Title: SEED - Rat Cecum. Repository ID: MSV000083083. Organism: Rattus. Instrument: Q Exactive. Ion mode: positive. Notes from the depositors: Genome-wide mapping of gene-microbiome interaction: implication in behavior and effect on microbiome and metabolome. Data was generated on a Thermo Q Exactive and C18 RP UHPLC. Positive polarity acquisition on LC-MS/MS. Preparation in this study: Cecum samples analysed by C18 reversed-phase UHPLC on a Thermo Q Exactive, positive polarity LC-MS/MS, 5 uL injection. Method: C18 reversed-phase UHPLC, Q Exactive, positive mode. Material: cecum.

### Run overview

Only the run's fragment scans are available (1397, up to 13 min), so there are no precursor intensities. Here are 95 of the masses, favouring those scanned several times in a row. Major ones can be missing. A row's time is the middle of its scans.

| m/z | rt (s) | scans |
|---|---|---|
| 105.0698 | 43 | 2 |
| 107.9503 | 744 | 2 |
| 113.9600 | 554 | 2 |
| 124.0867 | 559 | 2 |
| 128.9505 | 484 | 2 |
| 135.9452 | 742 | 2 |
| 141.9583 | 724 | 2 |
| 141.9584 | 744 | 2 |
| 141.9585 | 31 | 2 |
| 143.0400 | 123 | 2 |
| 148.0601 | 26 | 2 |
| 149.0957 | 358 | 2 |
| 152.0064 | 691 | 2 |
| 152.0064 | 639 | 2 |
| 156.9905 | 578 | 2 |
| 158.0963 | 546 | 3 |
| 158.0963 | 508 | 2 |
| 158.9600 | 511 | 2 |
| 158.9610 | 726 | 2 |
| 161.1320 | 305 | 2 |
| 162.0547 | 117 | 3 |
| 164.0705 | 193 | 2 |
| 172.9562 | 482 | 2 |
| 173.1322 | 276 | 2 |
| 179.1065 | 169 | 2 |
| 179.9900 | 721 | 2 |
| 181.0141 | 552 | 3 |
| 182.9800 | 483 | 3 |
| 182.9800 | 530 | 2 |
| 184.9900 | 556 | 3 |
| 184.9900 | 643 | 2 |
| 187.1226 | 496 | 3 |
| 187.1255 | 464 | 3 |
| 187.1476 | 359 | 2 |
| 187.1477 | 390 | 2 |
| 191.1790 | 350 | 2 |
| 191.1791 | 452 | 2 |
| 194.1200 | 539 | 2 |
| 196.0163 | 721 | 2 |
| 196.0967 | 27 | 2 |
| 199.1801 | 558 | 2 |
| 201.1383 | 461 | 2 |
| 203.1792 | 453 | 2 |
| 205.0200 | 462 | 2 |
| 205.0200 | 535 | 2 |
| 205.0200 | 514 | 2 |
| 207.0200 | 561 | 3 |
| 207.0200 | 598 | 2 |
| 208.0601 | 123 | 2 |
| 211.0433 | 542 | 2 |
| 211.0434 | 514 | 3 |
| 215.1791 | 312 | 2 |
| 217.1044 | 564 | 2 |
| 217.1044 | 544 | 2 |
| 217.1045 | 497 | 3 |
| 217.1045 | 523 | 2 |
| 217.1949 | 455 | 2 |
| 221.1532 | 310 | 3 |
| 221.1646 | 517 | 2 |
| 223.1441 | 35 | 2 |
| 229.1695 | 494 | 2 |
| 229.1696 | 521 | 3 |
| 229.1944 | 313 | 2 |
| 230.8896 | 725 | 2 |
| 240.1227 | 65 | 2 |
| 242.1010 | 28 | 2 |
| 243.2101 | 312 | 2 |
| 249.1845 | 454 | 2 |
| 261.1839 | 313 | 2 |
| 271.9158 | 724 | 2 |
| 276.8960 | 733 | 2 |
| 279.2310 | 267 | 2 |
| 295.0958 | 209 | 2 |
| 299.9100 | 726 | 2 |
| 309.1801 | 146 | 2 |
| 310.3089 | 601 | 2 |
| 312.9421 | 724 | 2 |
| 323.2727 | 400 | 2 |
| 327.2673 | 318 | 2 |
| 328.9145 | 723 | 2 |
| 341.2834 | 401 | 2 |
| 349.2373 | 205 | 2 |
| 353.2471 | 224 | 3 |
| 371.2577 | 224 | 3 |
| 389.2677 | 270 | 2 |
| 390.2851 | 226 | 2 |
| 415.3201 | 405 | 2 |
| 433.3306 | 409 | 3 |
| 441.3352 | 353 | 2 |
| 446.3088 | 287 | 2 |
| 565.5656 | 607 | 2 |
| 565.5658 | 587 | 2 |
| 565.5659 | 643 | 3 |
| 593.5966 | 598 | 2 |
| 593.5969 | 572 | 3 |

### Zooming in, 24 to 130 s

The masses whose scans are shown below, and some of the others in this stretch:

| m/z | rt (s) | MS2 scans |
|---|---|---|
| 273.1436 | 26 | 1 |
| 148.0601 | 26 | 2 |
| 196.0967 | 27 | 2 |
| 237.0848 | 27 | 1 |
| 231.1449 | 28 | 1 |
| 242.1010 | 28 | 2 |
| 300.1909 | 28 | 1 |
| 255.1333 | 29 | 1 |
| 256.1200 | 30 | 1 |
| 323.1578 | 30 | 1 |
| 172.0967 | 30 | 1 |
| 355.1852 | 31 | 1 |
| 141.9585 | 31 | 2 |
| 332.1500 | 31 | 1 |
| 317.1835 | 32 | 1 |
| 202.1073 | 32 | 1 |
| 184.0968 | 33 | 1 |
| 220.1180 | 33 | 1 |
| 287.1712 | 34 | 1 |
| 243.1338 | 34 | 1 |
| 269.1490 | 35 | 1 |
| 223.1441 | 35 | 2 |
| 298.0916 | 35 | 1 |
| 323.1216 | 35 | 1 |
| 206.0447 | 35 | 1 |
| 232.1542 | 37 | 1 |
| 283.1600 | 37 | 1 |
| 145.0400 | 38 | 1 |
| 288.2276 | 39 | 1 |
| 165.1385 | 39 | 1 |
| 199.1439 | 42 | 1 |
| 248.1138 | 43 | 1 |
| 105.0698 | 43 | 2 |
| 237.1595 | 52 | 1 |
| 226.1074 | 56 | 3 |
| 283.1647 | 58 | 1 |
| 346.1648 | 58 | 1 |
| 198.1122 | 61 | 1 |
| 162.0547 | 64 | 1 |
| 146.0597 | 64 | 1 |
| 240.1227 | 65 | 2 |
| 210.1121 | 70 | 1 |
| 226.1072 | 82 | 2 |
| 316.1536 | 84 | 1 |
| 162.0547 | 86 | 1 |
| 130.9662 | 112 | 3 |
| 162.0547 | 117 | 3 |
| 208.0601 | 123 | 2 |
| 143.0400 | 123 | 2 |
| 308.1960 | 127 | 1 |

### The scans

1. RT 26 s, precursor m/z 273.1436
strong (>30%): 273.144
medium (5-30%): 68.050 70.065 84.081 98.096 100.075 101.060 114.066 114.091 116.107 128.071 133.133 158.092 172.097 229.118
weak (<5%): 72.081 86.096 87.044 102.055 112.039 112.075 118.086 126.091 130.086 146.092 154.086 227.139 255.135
The ion is C12H21N2O5+. Estimated probability 0.98. Likely class: Carboxylic acids and derivatives.
Annotated peaks:
68.050 = C4H6N+
70.065 = C4H8N+
72.081 = C4H10N+
84.081 = C5H10N+ (loss of C7H11NO5)
86.096 = C5H12N+ (loss of C7H9NO5)
87.044 = C4H7O2+ (loss of C8H14N2O3)
98.096 = C6H12N+ (loss of C6H9NO5)
100.075 = C5H10NO+ (loss of C7H11NO4)
101.060 = C5H9O2+ (loss of C7H12N2O3)
102.055 = C4H8NO2+ (loss of C8H13NO3)
112.039 = C5H6NO2+ (loss of C7H15NO3)
112.075 = C6H10NO+ (loss of C6H11NO4)
114.091 = C6H12NO+ (loss of C6H9NO4)
116.107 = C6H14NO+ (loss of C6H7NO4)
118.086 = C5H12NO2+ (loss of C7H9NO3)
126.091 = C7H12NO+ (loss of C5H9NO4)
128.071 = C6H10NO2+ (loss of C6H11NO3)
130.086 = C6H12NO2+ (loss of C6H9NO3)
133.133 = C6H17N2O+ (loss of C6H4O4)
154.086 = C8H12NO2+ (loss of C4H9NO3)
172.097 = C8H14NO3+ (loss of C4H7NO2)
227.139 = C11H19N2O3+ (loss of CH2O2)
229.118 = C10H17N2O4+ (loss of C2H4O)
255.135 = C12H19N2O4+ (loss of H2O)
273.144 = C12H21N2O5+ precursor

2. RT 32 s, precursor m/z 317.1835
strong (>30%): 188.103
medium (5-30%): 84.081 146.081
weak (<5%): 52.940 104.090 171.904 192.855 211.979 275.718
By mass alone: 146.081 C6H12NO3+, 84.081 C5H10N+. Possible markers: 84.081 (lysine or pipecolate immonium).

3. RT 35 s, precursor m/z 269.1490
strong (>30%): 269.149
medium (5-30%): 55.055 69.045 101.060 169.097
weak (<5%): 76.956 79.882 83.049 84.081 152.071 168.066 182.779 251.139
The ion is C13H21N2O4+. Another ion of the same compound would help confirm this. Estimated probability 0.94.
Annotated peaks:
55.055 = C4H7+
69.045 = C3H5N2+
83.049 = C5H7O+ (loss of C8H14N2O3)
84.081 = C5H10N+ (loss of C8H11NO4)
101.060 = C5H9O2+ (loss of C8H12N2O2)
168.066 = C8H10NO3+ (loss of C5H11NO)
169.097 = C8H13N2O2+ (loss of C5H8O2)
251.139 = C13H19N2O3+ (loss of H2O)
269.149 = C13H21N2O4+ precursor

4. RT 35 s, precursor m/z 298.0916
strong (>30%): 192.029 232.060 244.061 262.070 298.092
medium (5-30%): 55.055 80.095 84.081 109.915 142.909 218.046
Ion C13H16NO7+, likely [M+H]+ of C13H15NO7; structure open. Estimated probability 0.85.
Annotated peaks:
55.055 = C4H7+
84.081 = C5H10N+
192.029 = C9H6NO4+ (loss of C4H10O3)
232.060 = C12H10NO4+
244.061 = C13H10NO4+ (loss of 3 H2O)
262.070 = C13H12NO5+ (loss of 2 H2O)
298.092 = C13H16NO7+ precursor

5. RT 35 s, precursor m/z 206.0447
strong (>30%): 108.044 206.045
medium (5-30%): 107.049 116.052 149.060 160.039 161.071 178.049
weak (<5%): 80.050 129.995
Tentative composition C10H8NO4+. Estimated probability 0.88.
Annotated peaks:
107.049 = C7H7O+ (loss of C3HNO3)
108.044 = C6H6NO+ (loss of C4H2O3)
160.039 = C9H6NO2+ (loss of CH2O2)
178.049 = C9H8NO3+ (loss of CO)
206.045 = C10H8NO4+ precursor
Structure candidates for C10H7NO4 [M+H]+, most likely first:
xanthurenic acid, O=C(O)c1cc(O)c2cccc(O)c2n1 0.42
something else 0.58

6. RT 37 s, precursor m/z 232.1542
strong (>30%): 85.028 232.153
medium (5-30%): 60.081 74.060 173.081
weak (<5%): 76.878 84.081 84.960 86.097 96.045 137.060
Level 3: CAR 4:0 | C11H21NO4 | [M+H]+. The spectrum gives chain length, not branching or attachment site.
Annotated peaks:
60.081 = C3H10N+ (loss of C8H12O4)
74.060 = C3H8NO+ (loss of C8H14O3)
85.028 = C4H5O2+ (loss of C7H17NO2)
173.081 = C8H13O4+ (loss of C3H9N)
232.153 = C11H22NO4+ precursor

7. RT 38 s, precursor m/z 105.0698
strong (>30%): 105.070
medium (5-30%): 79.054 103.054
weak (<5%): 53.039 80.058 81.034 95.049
The ion is C8H9+. Estimated probability 1.00.
Annotated peaks:
53.039 = C4H5+ (loss of C4H4)
79.054 = C6H7+ (loss of C2H2)
105.070 = C8H9+ precursor

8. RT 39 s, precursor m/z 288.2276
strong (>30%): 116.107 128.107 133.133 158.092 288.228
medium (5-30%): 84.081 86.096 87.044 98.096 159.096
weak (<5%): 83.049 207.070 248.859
Ion C14H30N3O3+, likely [M+H]+ of C14H29N3O3; structure open. Estimated probability 0.94. Likely class: Carboxylic acids and derivatives.
Annotated peaks:
83.049 = C5H7O+
84.081 = C5H10N+
86.096 = C5H12N+
87.044 = C4H7O2+
98.096 = C6H12N+ (loss of C8H18N2O3)
116.107 = C6H14NO+ (loss of C8H16N2O2)
128.107 = C7H14NO+ (loss of C7H16N2O2)
133.133 = C6H17N2O+ (loss of C8H13NO2)
158.092 = C6H12N3O2+ (loss of C8H18O)
288.228 = C14H30N3O3+ precursor

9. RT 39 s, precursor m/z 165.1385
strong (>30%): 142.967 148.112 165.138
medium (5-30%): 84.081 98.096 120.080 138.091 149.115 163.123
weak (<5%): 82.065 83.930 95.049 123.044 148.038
The ion is C10H17N2+. Estimated probability 1.00.
Annotated peaks:
84.081 = C5H10N+ (loss of C5H7N)
98.096 = C6H12N+ (loss of C4H5N)
120.080 = C8H10N+ (loss of C2H7N)
148.112 = C10H14N+ (loss of NH3)
165.138 = C10H17N2+ precursor

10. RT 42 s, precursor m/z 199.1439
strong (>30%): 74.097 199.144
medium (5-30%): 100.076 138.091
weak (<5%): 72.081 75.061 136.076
The ion is C10H19N2O2+. Estimated probability 0.99.
Annotated peaks:
72.081 = C4H10N+ (loss of C6H9NO2)
74.097 = C4H12N+ (loss of C6H7NO2)
100.076 = C5H10NO+ (loss of C5H9NO)
136.076 = C8H10NO+
138.091 = C8H12NO+ (loss of C2H7NO)
199.144 = C10H19N2O2+ precursor

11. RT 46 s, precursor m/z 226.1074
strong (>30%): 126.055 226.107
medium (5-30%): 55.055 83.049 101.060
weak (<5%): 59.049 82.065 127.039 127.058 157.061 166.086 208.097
Tentative composition C11H16NO4+. Estimated probability 0.63.
Annotated peaks:
55.055 = C4H7+ (loss of C7H9NO4)
82.065 = C5H8N+ (loss of C6H8O4)
83.049 = C5H7O+ (loss of C6H9NO3)
101.060 = C5H9O2+ (loss of C6H7NO2)
126.055 = C6H8NO2+ (loss of C5H8O2)
208.097 = C11H14NO3+ (loss of H2O)
226.107 = C11H16NO4+ precursor
Structure candidates for C11H15NO4 [M+H]+, most likely first:
5-(3-hydroxy-2-methyl-4-oxo-1-pyridinyl)pentanoic acid, Cc1c(O)c(=O)ccn1CCCCC(=O)O 0.35
something else 0.65

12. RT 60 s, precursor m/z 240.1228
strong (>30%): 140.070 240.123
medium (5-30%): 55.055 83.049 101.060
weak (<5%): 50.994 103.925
The ion is C12H18NO4+. Estimated probability 0.99.
Annotated peaks:
55.055 = C4H7+ (loss of C8H11NO4)
83.049 = C5H7O+ (loss of C7H11NO3)
101.060 = C5H9O2+ (loss of C7H9NO2)
140.070 = C7H10NO2+ (loss of C5H8O2)
240.123 = C12H18NO4+ precursor
Structure candidates for C12H17NO4 [M+H]+, most likely first:
CCc1c(O)c(=O)ccn1CCCCC(=O)O (in silico) 0.17
something else 0.83

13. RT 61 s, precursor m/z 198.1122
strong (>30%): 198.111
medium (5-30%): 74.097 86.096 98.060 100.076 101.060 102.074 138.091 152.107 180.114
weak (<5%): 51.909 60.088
The ion is C10H16NO3+. Estimated probability 0.99.
Annotated peaks:
74.097 = C4H12N+ (loss of C6H4O3)
86.096 = C5H12N+ (loss of C5H4O3)
98.060 = C5H8NO+ (loss of C5H8O2)
100.076 = C5H10NO+ (loss of C5H6O2)
101.060 = C5H9O2+ (loss of C5H7NO)
138.091 = C8H12NO+ (loss of C2H4O2)
152.107 = C9H14NO+ (loss of CH2O2)
198.111 = C10H16NO3+ precursor

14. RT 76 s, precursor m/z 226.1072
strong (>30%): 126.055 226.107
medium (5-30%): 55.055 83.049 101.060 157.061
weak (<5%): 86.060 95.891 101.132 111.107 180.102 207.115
Tentative composition C11H16NO4+. Estimated probability 0.63.
Annotated peaks:
55.055 = C4H7+ (loss of C7H9NO4)
83.049 = C5H7O+ (loss of C6H9NO3)
101.060 = C5H9O2+ (loss of C6H7NO2)
126.055 = C6H8NO2+ (loss of C5H8O2)
180.102 = C10H14NO2+ (loss of CH2O2)
226.107 = C11H16NO4+ precursor
Structure candidates for C11H15NO4 [M+H]+, most likely first:
5-(3-hydroxy-2-methyl-4-oxo-1-pyridinyl)pentanoic acid, Cc1c(O)c(=O)ccn1CCCCC(=O)O 0.35
something else 0.65

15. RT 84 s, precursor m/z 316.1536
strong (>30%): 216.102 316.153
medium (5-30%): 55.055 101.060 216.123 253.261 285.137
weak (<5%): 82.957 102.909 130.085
The ion is C18H22NO4+. Estimated probability 0.98.
Annotated peaks:
55.055 = C4H7+
101.060 = C5H9O2+
130.085 = C6H12NO2+ (loss of C12H10O2)
216.102 = C13H14NO2+ (loss of C5H8O2)
216.123 = C10H18NO4+ (loss of C8H4)
316.153 = C18H22NO4+ precursor

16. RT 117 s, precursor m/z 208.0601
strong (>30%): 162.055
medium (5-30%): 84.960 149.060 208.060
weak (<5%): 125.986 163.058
Ion C10H10NO4+, likely [M+H]+ of C10H9NO4; structure open. Estimated probability 0.91.
Annotated peaks:
149.060 = C9H9O2+ (loss of CHNO2)
162.055 = C9H8NO2+ (loss of CH2O2)
208.060 = C10H10NO4+ precursor

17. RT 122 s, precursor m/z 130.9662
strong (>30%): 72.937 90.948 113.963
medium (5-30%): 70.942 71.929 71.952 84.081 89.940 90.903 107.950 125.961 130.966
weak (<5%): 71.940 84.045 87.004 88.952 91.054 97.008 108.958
Reads as inorganic or metal-containing ion. Estimated probability 0.80.

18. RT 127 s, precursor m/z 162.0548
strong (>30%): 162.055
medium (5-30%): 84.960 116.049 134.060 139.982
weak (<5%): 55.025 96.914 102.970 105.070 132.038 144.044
Tentative composition C9H8NO2+.

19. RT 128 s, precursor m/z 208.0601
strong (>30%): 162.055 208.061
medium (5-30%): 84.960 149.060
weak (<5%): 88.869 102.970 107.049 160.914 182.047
Ion C10H10NO4+, likely [M+H]+ of C10H9NO4; structure open. Estimated probability 0.88.
Annotated peaks:
107.049 = C7H7O+ (loss of C3H3NO3)
149.060 = C9H9O2+ (loss of CHNO2)
162.055 = C9H8NO2+ (loss of CH2O2)
208.061 = C10H10NO4+ precursor

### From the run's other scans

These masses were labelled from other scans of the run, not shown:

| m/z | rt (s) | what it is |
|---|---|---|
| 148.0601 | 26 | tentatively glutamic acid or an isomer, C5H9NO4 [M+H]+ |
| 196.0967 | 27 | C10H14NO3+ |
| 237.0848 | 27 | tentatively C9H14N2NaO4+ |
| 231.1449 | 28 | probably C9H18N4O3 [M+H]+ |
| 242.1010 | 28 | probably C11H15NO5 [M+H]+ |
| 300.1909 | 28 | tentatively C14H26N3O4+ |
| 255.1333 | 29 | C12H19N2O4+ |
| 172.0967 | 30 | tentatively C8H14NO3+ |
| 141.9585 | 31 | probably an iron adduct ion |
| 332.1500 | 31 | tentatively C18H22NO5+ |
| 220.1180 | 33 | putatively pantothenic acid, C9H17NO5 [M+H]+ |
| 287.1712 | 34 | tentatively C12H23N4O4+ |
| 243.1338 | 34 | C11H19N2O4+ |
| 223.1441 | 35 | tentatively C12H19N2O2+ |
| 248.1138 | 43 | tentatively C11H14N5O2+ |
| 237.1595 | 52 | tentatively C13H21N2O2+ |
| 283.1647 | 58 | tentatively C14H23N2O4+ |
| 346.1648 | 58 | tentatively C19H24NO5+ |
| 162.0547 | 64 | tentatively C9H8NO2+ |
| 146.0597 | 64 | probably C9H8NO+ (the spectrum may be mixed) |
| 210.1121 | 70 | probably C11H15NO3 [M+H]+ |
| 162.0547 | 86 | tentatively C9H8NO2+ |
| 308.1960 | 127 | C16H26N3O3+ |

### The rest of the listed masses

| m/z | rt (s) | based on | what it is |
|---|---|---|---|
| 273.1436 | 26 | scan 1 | C12H21N2O5+ |
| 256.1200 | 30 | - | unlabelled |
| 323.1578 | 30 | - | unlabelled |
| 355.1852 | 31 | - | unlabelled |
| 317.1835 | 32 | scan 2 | unlabelled |
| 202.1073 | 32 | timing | probably [M+H-H2O]+ of the molecule that gives 220.1180 (putatively pantothenic acid) |
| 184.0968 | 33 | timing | probably [M+H-2H2O]+ of the molecule that gives 220.1180 (putatively pantothenic acid) |
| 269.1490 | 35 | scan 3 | probably C13H21N2O4+ |
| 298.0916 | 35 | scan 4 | probably C13H15NO7 [M+H]+ |
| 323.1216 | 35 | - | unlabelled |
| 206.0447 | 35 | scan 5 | tentatively C10H8NO4+ |
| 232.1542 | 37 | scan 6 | CAR 4:0, C11H21NO4 [M+H]+ |
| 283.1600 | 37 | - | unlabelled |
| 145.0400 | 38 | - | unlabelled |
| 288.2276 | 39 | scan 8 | probably C14H29N3O3 [M+H]+ |
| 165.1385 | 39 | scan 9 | C10H17N2+ |
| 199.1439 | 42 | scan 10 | C10H19N2O2+ |
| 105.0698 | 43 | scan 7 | C8H9+ |
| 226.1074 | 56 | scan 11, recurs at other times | tentatively C11H16NO4+ (perhaps background, or a peak's tail) |
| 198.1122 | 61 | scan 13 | C10H16NO3+ |
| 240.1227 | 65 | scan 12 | C12H18NO4+ |
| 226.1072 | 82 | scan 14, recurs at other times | tentatively C11H16NO4+ (perhaps background, or a peak's tail) |
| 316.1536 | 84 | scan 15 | C18H22NO4+ |
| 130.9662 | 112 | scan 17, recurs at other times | probably an inorganic or metal-containing ion (perhaps background, or a peak's tail) |
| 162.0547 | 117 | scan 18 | tentatively C9H8NO2+ |
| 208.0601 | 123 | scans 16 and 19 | probably C10H9NO4 [M+H]+ |
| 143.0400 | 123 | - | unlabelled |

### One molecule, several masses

- At 33 s, 3 masses probably come from one molecule, putatively pantothenic acid (C9H17NO5): 220.1180 [M+H]+, 202.1073 [M+H-H2O]+ and 184.0968 [M+H-2H2O]+.